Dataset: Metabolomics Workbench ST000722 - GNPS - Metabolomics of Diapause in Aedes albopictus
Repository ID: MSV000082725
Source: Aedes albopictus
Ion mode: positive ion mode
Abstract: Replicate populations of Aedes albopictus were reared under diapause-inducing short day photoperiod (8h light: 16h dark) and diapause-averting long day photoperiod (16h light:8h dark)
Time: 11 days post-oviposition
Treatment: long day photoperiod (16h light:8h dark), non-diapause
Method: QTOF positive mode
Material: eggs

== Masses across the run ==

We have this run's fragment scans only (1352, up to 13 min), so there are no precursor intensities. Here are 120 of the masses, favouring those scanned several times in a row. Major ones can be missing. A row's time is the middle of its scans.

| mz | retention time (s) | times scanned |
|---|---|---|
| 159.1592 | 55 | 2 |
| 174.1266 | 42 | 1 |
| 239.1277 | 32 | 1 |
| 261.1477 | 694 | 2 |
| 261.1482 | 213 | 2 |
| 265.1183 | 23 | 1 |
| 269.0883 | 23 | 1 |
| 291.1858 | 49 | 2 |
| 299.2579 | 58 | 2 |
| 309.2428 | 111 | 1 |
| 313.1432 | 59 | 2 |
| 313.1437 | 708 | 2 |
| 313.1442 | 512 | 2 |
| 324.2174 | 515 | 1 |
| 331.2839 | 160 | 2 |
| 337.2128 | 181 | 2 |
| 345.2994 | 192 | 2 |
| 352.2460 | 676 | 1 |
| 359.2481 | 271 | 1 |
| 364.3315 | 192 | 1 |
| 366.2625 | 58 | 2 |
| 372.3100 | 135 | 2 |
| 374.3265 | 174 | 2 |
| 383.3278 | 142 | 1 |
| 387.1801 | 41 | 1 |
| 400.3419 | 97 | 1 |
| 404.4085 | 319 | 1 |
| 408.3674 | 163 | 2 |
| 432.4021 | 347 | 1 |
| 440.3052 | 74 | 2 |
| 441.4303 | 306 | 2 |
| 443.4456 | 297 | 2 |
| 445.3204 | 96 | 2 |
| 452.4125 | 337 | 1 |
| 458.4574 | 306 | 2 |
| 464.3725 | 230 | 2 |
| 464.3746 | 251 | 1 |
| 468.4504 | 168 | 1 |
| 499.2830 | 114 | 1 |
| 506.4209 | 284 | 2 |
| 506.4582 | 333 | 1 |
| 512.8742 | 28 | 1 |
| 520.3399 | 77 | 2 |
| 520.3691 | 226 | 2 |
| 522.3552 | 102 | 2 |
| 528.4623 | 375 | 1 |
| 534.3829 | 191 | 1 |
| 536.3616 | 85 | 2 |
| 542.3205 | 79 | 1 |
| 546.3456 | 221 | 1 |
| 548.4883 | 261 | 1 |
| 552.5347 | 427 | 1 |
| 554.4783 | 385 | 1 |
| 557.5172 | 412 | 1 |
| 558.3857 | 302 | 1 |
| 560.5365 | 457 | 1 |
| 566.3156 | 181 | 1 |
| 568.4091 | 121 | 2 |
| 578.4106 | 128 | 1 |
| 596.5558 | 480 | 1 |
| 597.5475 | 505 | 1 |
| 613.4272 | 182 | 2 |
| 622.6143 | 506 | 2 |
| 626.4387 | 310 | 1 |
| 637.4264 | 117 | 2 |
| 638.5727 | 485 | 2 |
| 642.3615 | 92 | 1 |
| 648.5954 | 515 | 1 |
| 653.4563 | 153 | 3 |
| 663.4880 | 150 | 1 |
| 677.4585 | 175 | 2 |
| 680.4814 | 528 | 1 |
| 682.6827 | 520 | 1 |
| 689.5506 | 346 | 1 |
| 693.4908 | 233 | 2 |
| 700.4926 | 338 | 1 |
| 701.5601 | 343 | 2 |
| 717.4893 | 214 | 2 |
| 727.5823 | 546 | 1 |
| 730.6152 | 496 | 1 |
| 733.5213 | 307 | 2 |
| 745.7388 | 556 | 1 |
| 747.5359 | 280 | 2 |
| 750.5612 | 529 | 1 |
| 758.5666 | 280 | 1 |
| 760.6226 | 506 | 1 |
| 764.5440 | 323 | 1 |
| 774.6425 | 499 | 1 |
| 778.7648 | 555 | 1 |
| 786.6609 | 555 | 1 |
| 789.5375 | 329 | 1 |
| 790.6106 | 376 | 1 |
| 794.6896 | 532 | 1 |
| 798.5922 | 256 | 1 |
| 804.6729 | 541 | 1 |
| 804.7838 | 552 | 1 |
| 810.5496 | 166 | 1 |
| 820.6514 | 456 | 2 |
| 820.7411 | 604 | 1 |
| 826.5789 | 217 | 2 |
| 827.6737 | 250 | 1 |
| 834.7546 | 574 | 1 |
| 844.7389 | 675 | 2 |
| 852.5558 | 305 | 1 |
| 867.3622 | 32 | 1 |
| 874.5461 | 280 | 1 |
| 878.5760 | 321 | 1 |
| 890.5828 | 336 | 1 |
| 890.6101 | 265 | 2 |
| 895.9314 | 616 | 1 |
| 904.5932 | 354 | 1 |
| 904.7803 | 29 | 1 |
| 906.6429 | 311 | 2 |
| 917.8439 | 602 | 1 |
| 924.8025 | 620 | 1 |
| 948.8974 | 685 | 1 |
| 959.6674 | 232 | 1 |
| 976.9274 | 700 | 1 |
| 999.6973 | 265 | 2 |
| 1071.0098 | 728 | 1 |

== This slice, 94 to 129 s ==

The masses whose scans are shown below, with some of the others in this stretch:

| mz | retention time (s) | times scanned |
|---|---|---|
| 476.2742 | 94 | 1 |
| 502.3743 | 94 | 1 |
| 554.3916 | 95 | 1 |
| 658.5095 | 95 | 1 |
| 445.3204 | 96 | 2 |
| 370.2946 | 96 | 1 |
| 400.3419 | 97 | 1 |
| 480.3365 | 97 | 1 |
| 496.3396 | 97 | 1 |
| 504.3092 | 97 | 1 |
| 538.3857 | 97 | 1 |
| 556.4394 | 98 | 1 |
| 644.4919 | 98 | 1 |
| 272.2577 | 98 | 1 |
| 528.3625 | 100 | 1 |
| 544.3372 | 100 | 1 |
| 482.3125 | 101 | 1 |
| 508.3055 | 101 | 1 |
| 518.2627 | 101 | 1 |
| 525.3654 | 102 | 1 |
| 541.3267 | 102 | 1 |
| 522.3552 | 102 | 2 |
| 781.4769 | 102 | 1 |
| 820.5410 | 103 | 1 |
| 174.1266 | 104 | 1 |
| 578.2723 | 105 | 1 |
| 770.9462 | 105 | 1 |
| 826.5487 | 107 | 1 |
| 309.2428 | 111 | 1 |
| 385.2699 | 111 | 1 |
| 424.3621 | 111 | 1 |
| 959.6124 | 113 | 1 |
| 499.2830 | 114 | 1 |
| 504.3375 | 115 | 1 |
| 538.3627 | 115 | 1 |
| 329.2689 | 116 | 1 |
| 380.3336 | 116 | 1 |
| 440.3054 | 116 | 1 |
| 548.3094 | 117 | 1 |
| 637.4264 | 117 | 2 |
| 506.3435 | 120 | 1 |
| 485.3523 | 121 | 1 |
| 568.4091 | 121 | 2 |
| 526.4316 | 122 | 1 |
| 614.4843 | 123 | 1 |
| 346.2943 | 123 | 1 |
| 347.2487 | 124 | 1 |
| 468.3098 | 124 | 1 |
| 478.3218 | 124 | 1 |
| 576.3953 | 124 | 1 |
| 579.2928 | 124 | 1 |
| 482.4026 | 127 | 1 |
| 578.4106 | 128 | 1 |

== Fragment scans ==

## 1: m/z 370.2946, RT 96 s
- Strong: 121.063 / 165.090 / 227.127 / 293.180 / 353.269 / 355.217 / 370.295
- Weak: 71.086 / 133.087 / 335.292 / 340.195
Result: [M+NH4]+ of C21H36O4; a weak lead is CCCCCCC(C)(C)c1ccc(OCCOCCOCCO)cc1 or something close to it. (p = 0.51).
Structure candidates for C21H36O4 [M+NH4]+, most likely first: CCCCCCC(C)(C)c1ccc(OCCOCCOCCO)cc1 (43%); 2-[2-[2-(4-nonylphenoxy)ethoxy]ethoxy]ethanol, CCCCCCCCCc1ccc(OCCOCCOCCO)cc1 (3%); other (54%)

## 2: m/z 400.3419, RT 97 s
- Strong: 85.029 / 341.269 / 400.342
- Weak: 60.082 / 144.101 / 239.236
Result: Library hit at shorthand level: CAR 16:0 | C23H46NO4 | [M]+. Compound class: acylcarnitine.

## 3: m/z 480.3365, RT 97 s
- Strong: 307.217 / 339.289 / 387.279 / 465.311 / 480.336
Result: Candidate ion formulas, none certain: C33H42N3+ 0.12.

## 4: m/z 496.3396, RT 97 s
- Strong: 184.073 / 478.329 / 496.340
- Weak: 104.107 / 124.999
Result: [M+H]+ of LPC 16:0, C24H50NO7P (rule-based lipid annotation).

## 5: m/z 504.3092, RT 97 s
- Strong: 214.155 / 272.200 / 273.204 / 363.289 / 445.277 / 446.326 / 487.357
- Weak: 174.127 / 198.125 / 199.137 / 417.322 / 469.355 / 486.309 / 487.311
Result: lysophosphatidylethanolamine; LPE 20:3; C25H46NO7P; [M+H]+.

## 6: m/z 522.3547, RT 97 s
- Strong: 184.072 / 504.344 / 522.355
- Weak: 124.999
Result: Ion formula C26H53NO7P+; adduct and structure open. (p = 1.00) Class: Glycerophospholipids.

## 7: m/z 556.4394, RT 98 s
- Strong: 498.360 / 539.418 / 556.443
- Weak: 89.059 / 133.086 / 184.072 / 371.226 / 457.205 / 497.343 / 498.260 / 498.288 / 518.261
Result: Ion formula C28H62NO9+; adduct and structure open. (p = 0.97) Class: Organooxygen compounds. This scan alone may not settle the call.

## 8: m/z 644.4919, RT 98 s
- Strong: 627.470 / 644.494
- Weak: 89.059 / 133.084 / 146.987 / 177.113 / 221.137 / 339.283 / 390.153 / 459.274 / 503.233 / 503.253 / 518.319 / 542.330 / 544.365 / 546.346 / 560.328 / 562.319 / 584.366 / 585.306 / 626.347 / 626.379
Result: Tentative composition C32H70NO11+. This scan alone may not settle the call.

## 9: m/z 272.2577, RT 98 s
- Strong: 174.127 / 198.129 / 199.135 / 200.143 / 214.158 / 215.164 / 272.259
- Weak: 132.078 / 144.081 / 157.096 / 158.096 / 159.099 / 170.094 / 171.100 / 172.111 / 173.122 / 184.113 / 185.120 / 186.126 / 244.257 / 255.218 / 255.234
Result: Unassigned.

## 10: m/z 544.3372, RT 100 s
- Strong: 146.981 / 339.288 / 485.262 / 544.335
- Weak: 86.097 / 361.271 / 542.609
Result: Likely formula C26H52NO7P ([M+Na]+, ion C26H52NNaO7P+). (p = 0.98) Class: Glycerophospholipids.

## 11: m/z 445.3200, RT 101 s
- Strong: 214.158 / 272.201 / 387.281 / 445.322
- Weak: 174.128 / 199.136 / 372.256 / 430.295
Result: Tentative composition C30H41N2O+. This scan alone may not settle the call. (p = 0.71)

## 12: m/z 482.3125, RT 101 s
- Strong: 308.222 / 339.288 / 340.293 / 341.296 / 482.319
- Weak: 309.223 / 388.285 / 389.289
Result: Tentative composition C23H47NO7P+. What was isolated is the M+2 isotope of that ion. (p = 0.58)

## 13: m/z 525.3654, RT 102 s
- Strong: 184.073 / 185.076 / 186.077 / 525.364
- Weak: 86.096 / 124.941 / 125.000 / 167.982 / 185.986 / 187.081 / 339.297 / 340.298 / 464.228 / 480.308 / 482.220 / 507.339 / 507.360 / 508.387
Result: Candidate ion formulas, none certain: C25H54N2O7P+ 0.09.

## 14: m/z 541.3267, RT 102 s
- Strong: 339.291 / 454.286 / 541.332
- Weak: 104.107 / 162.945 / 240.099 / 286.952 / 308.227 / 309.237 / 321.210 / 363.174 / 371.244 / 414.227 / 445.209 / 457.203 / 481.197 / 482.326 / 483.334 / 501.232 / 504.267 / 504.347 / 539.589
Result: Small ions: 104.107 C5H14NO+. Possible markers: 104.107 (choline).

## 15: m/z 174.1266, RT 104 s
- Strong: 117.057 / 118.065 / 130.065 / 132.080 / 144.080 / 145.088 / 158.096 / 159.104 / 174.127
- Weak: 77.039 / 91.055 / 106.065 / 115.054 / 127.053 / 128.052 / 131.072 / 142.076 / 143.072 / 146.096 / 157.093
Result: Ion formula C12H16N+; adduct and structure open. (p = 1.00) Class: Quinolines and derivatives.

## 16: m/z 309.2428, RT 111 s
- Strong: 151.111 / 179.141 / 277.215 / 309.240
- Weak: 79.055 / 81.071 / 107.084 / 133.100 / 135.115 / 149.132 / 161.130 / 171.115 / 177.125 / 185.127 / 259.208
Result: Losses from the precursor: CH4O to 277.215. Likely the lipid FA 18:3;O methyl ester (C19H32O3, [M+H]+). (p = 0.71)

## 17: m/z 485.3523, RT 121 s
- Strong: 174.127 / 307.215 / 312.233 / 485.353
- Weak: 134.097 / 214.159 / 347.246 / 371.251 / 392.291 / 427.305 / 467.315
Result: Small ions: 174.127 C12H16N+, 134.097 C9H12N+.

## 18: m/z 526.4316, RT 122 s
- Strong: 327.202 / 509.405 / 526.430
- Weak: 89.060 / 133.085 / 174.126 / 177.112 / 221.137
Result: Likely formula C27H56O8 ([M+NH4]+, ion C27H60NO8+). (p = 0.91) Class: Organooxygen compounds.

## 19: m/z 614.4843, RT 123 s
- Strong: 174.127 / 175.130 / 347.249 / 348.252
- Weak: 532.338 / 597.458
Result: Ion formula C31H68NO10+; adduct and structure open. This scan alone may not settle the call.

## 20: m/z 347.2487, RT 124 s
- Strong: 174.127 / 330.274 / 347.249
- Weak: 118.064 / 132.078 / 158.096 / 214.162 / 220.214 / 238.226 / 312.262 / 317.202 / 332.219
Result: Tentative composition C24H31N2+. (p = 0.86)

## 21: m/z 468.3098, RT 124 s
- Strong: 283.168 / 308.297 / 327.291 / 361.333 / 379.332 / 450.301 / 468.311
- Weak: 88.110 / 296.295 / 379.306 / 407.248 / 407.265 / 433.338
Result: [M+H]+ of LPE 17:0, C22H46NO7P (rule-based lipid annotation). Branching and the place of the chain on the backbone are not determined.

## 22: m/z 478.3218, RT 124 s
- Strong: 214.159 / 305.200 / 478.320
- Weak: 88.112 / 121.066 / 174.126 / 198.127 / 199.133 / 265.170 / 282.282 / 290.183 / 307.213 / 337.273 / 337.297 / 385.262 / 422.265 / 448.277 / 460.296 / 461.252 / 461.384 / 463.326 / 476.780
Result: Tentative composition C33H40N3+. (p = 0.54)

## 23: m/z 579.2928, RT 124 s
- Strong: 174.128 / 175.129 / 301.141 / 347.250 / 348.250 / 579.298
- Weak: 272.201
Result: Tentative composition C32H44NaO8+. (p = 0.71)

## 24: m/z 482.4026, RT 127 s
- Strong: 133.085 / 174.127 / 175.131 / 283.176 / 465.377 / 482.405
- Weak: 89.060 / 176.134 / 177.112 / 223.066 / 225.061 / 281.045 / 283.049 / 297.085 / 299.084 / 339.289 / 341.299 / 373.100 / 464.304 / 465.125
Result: Losses from the precursor: NH3 to 465.377. Tentative composition C25H56NO7+. This scan alone may not settle the call. (p = 0.84)

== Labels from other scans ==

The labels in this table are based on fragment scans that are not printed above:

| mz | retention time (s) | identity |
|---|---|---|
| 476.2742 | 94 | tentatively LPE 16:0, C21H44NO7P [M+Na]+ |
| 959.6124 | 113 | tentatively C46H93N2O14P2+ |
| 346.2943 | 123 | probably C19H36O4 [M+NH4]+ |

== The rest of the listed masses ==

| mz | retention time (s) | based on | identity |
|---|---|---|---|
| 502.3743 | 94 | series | probably a PEG-type polymer or detergent, one of a series 44.026 Da apart in neutral mass |
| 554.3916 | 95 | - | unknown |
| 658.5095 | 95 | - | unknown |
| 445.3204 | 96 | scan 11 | tentatively C30H41N2O+ |
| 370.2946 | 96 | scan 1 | tentatively CCCCCCC(C)(C)c1ccc(OCCOCCOCCO)cc1 or an isomer, C21H36O4 [M+NH4]+, usually a lab contaminant |
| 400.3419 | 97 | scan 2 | putatively CAR 16:0, C23H46NO4 [M]+ |
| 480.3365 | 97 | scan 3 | unknown |
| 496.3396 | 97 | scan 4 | LPC 16:0, C24H50NO7P [M+H]+ |
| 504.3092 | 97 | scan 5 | LPE 20:3, C25H46NO7P [M+H]+ |
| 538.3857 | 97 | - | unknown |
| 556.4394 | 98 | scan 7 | probably C28H62NO9+ |
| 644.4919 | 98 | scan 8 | tentatively C32H70NO11+ |
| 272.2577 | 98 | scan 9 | unknown |
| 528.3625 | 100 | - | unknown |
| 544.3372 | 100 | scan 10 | probably C26H52NO7P [M+Na]+ |
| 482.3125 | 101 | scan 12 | perhaps an isotope peak of C23H47NO7P+ |
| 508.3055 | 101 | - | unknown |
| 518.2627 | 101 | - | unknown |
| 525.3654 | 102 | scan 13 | unknown |
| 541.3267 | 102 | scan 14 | unknown |
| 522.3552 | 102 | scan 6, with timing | probably [M+H]+ of the molecule that gives 544.3372 (C26H52NO7P) |
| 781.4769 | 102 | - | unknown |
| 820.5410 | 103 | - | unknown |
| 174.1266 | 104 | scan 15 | C12H16N+ |
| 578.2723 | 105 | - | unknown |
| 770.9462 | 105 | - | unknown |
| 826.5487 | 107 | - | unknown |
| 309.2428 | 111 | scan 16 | likely FA 18:3;O methyl ester, C19H32O3 [M+H]+ |
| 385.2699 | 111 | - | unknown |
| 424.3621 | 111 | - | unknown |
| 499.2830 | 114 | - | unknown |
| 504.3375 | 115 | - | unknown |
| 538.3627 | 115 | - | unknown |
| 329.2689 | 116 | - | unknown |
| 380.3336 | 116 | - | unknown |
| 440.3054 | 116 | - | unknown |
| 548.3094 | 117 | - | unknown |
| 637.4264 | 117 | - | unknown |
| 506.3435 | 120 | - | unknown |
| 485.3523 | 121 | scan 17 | unknown |
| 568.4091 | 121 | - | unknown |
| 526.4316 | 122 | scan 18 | probably C27H56O8 [M+NH4]+ |
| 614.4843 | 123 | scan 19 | probably C31H68NO10+ |
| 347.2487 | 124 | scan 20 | tentatively C24H31N2+ |
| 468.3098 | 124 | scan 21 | LPE 17:0, C22H46NO7P [M+H]+ |
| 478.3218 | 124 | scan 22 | tentatively C33H40N3+ |
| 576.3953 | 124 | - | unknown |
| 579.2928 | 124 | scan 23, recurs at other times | tentatively C32H44NaO8+ (perhaps background, or a peak's tail) |
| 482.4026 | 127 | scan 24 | tentatively C25H56NO7+ |
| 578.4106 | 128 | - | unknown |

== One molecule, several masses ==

- At 100 s, 2 masses probably come from one molecule, C26H52NO7P: 544.3372 [M+Na]+ and 522.3552 [M+H]+.